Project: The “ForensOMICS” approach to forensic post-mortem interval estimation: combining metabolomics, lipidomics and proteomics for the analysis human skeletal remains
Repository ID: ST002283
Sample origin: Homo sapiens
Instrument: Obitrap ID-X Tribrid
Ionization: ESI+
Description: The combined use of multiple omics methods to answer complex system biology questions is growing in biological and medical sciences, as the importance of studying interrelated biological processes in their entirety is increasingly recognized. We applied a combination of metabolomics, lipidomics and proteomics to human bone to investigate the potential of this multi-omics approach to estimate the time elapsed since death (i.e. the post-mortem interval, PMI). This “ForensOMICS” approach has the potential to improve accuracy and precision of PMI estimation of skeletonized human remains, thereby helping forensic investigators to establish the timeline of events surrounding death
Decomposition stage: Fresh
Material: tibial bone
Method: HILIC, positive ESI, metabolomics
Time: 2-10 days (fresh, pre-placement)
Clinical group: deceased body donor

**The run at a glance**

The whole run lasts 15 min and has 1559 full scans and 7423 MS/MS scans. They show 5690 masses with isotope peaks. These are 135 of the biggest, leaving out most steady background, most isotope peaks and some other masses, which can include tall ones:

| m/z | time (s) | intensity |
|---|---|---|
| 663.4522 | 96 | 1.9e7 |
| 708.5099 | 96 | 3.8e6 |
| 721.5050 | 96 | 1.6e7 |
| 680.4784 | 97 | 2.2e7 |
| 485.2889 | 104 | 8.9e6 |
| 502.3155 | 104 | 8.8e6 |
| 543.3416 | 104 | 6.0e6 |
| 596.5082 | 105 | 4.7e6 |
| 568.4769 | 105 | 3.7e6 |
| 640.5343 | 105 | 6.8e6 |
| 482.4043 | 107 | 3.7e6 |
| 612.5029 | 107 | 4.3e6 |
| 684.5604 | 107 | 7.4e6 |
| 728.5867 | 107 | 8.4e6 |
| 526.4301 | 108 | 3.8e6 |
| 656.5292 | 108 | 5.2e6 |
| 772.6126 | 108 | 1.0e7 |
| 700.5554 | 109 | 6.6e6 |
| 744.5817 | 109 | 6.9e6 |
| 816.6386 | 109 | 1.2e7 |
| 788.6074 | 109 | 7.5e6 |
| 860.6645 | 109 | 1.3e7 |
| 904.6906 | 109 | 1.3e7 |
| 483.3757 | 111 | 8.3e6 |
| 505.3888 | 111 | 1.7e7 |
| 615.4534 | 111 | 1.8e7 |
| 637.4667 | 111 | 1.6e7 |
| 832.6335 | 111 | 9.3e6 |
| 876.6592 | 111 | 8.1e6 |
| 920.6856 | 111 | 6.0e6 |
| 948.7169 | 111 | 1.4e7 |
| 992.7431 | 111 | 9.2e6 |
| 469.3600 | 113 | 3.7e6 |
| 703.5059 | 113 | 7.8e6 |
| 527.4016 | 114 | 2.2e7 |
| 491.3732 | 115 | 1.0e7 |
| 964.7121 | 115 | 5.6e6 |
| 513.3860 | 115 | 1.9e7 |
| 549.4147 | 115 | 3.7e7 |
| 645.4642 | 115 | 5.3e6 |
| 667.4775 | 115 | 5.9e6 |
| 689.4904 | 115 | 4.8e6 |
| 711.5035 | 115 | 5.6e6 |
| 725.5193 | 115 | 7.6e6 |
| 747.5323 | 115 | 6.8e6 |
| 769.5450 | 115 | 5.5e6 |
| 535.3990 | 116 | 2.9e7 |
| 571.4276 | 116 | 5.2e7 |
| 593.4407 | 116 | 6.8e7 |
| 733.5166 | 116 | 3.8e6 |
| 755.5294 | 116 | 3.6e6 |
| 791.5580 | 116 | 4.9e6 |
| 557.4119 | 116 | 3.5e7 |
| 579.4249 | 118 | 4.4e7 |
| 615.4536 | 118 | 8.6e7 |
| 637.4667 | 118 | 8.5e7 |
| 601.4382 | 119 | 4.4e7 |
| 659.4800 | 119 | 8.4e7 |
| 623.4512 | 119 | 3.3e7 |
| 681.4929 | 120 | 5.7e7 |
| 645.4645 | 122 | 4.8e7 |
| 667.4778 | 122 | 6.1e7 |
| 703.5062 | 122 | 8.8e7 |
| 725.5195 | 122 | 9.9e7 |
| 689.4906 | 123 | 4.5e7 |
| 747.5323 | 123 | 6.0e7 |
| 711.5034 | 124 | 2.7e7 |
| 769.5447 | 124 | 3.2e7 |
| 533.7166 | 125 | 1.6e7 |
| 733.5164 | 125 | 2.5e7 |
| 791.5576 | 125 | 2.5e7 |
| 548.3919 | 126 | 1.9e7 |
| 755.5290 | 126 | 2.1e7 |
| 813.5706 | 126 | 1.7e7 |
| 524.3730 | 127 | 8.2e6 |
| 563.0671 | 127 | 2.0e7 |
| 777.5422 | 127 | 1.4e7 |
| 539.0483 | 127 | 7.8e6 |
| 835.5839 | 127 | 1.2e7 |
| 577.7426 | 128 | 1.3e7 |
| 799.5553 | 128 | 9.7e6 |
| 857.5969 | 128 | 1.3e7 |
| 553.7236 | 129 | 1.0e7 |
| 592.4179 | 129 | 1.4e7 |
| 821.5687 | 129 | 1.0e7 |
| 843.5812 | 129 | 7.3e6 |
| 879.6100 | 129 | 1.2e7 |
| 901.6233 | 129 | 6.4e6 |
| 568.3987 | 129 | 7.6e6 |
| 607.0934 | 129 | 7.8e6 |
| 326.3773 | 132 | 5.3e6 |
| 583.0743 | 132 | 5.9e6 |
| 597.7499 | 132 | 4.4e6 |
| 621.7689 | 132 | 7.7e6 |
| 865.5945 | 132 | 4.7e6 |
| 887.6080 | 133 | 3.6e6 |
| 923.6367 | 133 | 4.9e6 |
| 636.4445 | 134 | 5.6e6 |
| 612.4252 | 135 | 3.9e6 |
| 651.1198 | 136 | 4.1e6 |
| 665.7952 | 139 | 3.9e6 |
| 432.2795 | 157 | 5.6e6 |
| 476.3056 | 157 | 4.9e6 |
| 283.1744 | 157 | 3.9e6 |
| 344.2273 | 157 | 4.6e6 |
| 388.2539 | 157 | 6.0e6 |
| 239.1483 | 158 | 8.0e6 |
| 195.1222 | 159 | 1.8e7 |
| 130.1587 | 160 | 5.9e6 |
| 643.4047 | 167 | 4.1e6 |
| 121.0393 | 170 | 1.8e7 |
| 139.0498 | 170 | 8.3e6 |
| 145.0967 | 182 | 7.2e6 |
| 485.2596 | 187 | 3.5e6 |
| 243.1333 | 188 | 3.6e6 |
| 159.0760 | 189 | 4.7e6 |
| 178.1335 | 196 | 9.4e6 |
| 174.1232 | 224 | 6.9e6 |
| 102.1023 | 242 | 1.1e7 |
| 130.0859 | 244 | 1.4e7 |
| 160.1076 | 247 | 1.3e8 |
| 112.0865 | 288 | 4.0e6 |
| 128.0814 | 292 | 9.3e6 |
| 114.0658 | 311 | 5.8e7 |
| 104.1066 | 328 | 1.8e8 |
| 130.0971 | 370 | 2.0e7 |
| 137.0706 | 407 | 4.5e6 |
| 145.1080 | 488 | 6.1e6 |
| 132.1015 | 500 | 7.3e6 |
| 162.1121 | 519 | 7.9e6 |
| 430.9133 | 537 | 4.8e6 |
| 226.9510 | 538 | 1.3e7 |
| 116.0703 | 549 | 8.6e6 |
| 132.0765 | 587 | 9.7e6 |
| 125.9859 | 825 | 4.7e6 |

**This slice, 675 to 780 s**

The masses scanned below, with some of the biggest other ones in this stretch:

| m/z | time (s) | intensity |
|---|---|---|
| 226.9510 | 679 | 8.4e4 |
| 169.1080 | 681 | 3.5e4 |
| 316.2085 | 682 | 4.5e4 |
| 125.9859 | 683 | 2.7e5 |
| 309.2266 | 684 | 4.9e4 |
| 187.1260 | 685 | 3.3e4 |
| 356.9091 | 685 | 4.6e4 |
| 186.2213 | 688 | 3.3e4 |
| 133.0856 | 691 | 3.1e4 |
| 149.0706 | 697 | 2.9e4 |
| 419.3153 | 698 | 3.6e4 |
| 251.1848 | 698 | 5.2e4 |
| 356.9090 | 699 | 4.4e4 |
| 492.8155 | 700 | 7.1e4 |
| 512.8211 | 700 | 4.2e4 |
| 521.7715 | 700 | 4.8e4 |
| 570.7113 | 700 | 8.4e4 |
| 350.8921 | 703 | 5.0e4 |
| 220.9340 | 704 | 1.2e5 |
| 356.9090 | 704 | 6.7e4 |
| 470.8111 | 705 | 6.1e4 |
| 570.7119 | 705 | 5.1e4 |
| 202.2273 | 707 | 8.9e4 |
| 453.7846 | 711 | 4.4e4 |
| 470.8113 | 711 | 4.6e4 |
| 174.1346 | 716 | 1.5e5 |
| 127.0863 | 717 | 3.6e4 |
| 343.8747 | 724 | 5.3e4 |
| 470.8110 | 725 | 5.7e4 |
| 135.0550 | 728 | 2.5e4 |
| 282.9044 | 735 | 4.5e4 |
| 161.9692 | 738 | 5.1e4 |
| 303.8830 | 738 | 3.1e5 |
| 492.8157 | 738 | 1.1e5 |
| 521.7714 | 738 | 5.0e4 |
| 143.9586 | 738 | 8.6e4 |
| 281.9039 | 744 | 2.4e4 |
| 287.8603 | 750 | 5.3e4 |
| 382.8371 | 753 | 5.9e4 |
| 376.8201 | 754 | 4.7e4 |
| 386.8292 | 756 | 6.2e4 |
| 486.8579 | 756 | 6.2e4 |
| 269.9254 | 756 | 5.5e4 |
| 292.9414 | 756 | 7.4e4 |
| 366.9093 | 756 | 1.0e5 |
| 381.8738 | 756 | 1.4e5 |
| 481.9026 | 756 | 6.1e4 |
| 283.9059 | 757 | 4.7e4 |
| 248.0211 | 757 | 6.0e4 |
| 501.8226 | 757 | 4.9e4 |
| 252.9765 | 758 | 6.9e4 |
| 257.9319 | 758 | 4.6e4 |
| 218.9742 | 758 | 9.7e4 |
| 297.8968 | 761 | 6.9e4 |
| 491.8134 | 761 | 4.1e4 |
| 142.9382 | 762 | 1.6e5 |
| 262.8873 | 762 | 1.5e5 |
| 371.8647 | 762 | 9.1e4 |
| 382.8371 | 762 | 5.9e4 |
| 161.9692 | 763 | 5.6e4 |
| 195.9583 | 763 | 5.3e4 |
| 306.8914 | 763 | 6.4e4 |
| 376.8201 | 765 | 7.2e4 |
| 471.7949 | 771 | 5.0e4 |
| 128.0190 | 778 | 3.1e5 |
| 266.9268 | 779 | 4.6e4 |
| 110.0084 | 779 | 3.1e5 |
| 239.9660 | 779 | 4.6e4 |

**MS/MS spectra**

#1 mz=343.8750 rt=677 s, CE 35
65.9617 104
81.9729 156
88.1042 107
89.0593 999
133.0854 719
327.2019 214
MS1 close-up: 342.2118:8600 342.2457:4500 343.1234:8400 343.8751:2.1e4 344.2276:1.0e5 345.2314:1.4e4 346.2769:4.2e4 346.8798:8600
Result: Unknown. The spectrum may be mixed.

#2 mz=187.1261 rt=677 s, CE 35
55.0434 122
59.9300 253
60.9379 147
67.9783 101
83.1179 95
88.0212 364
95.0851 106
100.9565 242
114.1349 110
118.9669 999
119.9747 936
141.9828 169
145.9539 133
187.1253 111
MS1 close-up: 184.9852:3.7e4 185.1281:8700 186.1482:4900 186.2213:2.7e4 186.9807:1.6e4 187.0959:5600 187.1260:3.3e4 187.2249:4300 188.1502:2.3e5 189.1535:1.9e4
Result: Likely inorganic or metal-containing ion. (p = 0.80)

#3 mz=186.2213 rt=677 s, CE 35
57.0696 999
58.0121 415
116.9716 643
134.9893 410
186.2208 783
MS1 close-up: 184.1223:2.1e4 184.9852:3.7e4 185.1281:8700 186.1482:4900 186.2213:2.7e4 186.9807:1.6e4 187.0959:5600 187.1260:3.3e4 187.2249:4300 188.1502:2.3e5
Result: Ion formula C12H28N+; adduct and structure open.

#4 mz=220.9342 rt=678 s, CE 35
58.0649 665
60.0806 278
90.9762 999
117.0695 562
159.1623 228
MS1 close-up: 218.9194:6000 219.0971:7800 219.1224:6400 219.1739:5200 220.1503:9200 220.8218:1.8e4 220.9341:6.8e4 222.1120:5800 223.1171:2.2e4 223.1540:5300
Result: No confident match or formula.

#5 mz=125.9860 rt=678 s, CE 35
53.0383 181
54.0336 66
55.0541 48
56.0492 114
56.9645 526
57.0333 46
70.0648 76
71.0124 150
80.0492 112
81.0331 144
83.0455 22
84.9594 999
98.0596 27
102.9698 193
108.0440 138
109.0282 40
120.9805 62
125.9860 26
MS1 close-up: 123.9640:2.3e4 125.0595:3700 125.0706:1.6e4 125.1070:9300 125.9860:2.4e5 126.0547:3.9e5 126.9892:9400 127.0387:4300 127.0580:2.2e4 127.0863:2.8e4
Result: Reads as calcium adduct ion (CaC3H4NO2+). (p = 0.65) The spectrum may be mixed.

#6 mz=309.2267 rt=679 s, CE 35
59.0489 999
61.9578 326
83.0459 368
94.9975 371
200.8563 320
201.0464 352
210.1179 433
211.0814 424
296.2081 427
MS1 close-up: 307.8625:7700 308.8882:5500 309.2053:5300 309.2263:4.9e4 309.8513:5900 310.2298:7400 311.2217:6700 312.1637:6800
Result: Tentative composition C15H33O6+. A better scan would help confirm this. Some main peaks are unassigned, so the spectrum may be mixed.

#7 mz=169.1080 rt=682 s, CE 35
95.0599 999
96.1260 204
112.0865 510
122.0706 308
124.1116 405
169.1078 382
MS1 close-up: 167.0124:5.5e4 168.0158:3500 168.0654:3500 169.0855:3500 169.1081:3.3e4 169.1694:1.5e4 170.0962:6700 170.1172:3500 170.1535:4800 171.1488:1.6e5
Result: C7H13N4O+; most likely C7H12N4O as [M+H]+. No structure assigned. (p = 0.98). Likely class: Carboxylic acids and derivatives.
Peak assignments: m/z 95.0599 C5H7N2+ (loss of C2H6N2O); m/z 112.0865 C5H10N3+ (loss of C2H3NO); m/z 122.0706 C6H8N3+ (loss of CH5NO); m/z 169.1078 C7H13N4O+ precursor
Chance of each structure for C7H12N4O [M+H]+: 2-amino-N-[2-(1H-imidazol-5-yl)ethyl]acetamide, NCC(=O)NCCc1cnc[nH]1 (0.46); not listed (0.54)

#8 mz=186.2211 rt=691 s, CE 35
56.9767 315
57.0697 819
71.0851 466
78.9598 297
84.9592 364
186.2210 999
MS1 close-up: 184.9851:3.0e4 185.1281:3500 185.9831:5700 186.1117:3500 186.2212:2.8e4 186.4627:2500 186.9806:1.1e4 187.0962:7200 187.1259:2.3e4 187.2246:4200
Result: Ion formula C12H28N+; adduct and structure open. (p = 1.00). Likely class: Organonitrogen compounds.
Peak assignments: m/z 57.0697 C4H9+; m/z 71.0851 C5H11+; m/z 186.2210 C12H28N+ precursor

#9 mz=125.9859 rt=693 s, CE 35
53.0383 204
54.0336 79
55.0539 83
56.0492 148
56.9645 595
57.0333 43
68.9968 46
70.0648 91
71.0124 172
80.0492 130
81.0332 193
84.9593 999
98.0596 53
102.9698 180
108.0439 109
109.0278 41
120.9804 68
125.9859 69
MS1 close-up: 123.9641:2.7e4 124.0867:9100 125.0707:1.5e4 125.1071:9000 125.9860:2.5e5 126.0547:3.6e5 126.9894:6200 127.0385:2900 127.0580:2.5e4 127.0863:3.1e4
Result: Reads as calcium adduct ion (CaC3H4NO2+). (p = 0.65) The spectrum may be mixed.

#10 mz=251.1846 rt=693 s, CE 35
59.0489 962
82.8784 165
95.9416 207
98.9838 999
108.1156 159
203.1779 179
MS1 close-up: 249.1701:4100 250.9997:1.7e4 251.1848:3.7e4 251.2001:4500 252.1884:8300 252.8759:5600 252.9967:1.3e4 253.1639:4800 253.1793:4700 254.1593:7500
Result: Ion formula C12H27O5+; adduct and structure open. A better scan would help confirm this. Some main peaks are unassigned, so the spectrum may be mixed.

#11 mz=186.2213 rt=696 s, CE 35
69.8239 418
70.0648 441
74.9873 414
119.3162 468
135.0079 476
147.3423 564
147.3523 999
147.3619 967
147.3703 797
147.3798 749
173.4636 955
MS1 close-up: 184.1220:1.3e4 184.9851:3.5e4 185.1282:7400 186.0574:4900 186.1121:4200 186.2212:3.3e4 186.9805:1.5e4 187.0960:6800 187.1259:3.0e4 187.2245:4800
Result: Tentative composition C12H28N+. Some main peaks are unassigned, so the spectrum may be mixed.

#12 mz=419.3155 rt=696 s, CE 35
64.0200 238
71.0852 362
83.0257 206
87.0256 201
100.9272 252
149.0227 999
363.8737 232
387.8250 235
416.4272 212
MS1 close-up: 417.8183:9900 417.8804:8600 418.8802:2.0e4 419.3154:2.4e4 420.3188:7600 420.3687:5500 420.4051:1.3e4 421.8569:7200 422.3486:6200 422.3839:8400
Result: Ion formula C26H43O4+; adduct and structure open. A better scan would help confirm this. Some main peaks are unassigned, so the spectrum may be mixed.

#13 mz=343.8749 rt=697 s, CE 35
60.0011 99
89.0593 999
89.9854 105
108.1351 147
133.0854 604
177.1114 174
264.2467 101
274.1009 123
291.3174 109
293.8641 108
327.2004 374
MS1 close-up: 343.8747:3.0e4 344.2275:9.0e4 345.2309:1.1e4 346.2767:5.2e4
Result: Unknown. The spectrum may be mixed.

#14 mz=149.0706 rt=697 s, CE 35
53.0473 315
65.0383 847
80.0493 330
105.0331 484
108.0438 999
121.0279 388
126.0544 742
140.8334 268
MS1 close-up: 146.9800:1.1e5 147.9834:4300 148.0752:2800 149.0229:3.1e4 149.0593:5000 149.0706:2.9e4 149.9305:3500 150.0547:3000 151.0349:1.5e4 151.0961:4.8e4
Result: Tentative composition C8H9N2O+. (p = 0.84) The spectrum may be mixed.
Peak assignments: m/z 65.0383 C5H5+ (loss of C3H4N2O); m/z 80.0493 C5H6N+ (loss of C3H3NO); m/z 105.0331 C7H5O+ (loss of CH4N2); m/z 108.0438 C6H6NO+ (loss of C2H3N)

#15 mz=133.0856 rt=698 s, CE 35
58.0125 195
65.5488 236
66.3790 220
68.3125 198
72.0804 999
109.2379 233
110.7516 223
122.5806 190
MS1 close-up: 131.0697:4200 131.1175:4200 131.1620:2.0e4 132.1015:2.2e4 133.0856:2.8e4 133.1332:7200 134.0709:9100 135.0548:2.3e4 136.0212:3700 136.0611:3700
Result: Tentative composition C6H13O3+. Some main peaks are unassigned, so the spectrum may be mixed.

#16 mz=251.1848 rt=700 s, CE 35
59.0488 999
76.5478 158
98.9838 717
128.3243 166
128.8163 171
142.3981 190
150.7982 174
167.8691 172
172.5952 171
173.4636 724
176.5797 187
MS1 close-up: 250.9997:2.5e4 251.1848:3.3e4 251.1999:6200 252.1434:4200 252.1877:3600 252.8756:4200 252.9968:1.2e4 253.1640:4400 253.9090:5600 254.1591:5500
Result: Tentative composition C12H27O5+. Some main peaks are unassigned, so the spectrum may be mixed.

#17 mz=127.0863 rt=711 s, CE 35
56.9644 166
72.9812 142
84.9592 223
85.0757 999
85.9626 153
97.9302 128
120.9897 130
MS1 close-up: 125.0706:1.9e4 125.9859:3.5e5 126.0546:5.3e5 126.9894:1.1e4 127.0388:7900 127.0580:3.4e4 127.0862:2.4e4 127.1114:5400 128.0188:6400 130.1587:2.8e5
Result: Ion formula C6H11N2O+; adduct and structure open. (p = 0.99).
Peak assignments: m/z 85.0757 C4H9N2+ (loss of C2H2O)

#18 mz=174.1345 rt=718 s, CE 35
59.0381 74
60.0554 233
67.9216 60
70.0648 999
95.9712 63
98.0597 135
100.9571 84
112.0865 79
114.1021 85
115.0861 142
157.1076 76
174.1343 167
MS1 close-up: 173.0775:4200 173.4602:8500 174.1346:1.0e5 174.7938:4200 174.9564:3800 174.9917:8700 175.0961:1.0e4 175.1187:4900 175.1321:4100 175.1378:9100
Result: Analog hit: Arginine | N=C(N)NCCCC(N)C(=O)O | [M+H]+ | delta -0.9840 | +HN -O. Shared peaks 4, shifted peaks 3. That gives C6H15N5O ([M+H]+). Treat the relationship as a lead only.
Peak assignments: m/z 70.0648 C4H8N+; m/z 112.0865 C5H10N3+ (loss of CH6N2O); m/z 114.1021 C5H12N3+ (loss of CH4N2O); m/z 115.0861 C5H11N2O+ (loss of CH5N3); m/z 157.1076 C6H13N4O+ (loss of NH3); m/z 174.1343 C6H16N5O+ precursor

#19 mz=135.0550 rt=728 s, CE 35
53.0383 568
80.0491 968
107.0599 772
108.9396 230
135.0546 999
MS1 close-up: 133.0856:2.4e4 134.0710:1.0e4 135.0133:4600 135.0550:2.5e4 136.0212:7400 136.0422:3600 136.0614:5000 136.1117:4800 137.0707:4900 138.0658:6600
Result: Ion formula C7H7N2O+; adduct and structure open. (p = 1.00).
Peak assignments: m/z 53.0383 C4H5+ (loss of C3H2N2O); m/z 80.0491 C5H6N+ (loss of C2HNO); m/z 107.0599 C6H7N2+ (loss of CO); m/z 135.0546 C7H7N2O+ precursor

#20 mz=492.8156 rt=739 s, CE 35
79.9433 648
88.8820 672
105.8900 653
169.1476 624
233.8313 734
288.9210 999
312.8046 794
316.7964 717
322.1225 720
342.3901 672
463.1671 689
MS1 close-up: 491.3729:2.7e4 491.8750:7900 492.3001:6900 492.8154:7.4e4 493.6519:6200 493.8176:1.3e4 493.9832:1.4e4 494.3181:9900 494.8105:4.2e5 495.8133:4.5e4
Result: Likely inorganic or metal-containing ion. (p = 0.65)

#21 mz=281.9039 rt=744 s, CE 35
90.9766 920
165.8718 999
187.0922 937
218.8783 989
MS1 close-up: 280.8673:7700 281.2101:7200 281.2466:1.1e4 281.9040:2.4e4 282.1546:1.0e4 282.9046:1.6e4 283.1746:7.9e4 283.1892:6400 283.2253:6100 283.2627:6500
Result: Likely inorganic or metal-containing ion. (p = 0.65)

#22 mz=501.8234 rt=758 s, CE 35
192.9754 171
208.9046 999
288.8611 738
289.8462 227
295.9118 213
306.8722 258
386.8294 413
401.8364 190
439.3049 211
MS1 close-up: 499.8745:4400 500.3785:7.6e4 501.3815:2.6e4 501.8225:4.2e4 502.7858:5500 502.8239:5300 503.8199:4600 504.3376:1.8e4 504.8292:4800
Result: Likely inorganic or metal-containing ion. (p = 0.80)

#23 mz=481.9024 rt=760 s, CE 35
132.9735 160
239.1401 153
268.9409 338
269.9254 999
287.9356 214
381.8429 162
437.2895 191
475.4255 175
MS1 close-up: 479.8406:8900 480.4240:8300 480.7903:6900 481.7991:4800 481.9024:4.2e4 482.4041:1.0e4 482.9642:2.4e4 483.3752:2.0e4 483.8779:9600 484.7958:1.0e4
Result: Likely inorganic or metal-containing ion. (p = 0.65)

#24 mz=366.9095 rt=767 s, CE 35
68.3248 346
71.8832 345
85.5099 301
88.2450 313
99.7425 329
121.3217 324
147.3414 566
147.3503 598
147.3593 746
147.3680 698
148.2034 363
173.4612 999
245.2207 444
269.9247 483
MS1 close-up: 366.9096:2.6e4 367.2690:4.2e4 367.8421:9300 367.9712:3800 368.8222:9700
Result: Likely inorganic or metal-containing ion. A better scan would help confirm this. (p = 0.78) The spectrum may be mixed.

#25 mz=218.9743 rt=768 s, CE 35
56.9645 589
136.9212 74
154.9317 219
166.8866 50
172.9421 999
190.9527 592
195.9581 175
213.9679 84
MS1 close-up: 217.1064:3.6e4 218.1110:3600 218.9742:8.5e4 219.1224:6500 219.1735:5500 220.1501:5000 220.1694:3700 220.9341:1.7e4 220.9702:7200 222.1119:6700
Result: Likely inorganic or metal-containing ion. (p = 0.80)

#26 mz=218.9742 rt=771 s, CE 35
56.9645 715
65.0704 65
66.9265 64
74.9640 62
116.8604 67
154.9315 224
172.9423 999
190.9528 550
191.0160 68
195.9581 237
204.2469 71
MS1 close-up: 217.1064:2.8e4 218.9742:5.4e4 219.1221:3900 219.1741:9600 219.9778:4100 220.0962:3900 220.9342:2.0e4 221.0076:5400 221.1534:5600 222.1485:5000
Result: Likely inorganic or metal-containing ion. (p = 0.80)

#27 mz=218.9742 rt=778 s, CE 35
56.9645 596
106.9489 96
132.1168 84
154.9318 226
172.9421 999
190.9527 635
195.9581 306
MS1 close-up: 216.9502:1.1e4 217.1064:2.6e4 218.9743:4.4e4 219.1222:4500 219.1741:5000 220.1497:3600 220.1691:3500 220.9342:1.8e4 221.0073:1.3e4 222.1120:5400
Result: Likely inorganic or metal-containing ion. (p = 0.80)

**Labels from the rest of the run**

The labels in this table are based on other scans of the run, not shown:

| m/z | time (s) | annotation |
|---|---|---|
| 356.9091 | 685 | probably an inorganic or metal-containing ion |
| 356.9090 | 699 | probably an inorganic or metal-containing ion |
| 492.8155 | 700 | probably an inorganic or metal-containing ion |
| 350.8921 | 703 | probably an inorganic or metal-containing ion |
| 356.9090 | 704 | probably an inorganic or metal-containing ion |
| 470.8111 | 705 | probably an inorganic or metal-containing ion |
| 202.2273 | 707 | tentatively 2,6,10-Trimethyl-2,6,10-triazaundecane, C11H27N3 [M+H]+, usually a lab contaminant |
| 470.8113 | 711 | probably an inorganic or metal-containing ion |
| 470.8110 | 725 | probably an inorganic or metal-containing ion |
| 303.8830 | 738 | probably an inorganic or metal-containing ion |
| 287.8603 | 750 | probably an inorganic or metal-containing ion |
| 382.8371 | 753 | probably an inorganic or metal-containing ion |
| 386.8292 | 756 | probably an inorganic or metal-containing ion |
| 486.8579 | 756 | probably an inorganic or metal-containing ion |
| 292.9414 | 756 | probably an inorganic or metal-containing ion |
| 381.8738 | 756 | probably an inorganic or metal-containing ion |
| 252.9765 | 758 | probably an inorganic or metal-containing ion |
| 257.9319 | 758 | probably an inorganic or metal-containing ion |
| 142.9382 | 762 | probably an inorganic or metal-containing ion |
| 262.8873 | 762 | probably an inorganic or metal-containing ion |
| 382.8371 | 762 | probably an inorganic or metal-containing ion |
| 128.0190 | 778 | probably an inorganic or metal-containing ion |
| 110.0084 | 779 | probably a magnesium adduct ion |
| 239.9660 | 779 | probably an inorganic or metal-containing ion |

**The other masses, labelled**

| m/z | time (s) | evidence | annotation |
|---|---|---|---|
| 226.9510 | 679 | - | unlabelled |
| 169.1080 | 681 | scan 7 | probably C7H12N4O [M+H]+ |
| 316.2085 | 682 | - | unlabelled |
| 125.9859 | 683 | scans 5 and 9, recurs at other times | probably a calcium adduct ion (perhaps background, or a peak's tail) |
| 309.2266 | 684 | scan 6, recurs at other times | tentatively C15H33O6+ (the spectrum may be mixed) (perhaps background, or a peak's tail) |
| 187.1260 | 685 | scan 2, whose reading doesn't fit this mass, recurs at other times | unlabelled (perhaps background, or a peak's tail) |
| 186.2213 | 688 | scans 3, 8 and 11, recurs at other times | probably C12H28N+ (perhaps background, or a peak's tail) |
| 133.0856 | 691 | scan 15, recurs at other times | tentatively C6H13O3+ (the spectrum may be mixed) (perhaps background, or a peak's tail) |
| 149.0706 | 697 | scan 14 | tentatively C8H9N2O+ (the spectrum may be mixed) |
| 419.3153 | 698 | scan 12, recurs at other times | probably C26H43O4+ (the spectrum may be mixed) (perhaps background, or a peak's tail) |
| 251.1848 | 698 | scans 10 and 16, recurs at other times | probably C12H27O5+ (the spectrum may be mixed) (perhaps background, or a peak's tail) |
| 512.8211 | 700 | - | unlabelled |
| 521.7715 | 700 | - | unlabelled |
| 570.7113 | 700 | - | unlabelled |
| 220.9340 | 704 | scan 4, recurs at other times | unlabelled (perhaps background, or a peak's tail) |
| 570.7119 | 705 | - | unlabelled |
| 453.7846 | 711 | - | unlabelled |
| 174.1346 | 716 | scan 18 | probably C6H15N5O [M+H]+ |
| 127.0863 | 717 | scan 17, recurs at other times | C6H11N2O+ (perhaps background, or a peak's tail) |
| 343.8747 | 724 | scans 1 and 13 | unlabelled |
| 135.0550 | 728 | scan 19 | C7H7N2O+ |
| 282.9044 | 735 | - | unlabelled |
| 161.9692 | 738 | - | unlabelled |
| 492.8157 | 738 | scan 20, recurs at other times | probably an inorganic or metal-containing ion (perhaps background, or a peak's tail) |
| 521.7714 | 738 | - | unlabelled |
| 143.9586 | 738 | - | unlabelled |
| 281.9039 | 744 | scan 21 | probably an inorganic or metal-containing ion |
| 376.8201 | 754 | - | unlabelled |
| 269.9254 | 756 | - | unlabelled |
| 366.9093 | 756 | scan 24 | probably an inorganic or metal-containing ion |
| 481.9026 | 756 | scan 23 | probably an inorganic or metal-containing ion |
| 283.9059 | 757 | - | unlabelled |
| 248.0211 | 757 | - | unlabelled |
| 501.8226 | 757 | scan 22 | probably an inorganic or metal-containing ion |
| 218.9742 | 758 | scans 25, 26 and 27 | probably an inorganic or metal-containing ion |
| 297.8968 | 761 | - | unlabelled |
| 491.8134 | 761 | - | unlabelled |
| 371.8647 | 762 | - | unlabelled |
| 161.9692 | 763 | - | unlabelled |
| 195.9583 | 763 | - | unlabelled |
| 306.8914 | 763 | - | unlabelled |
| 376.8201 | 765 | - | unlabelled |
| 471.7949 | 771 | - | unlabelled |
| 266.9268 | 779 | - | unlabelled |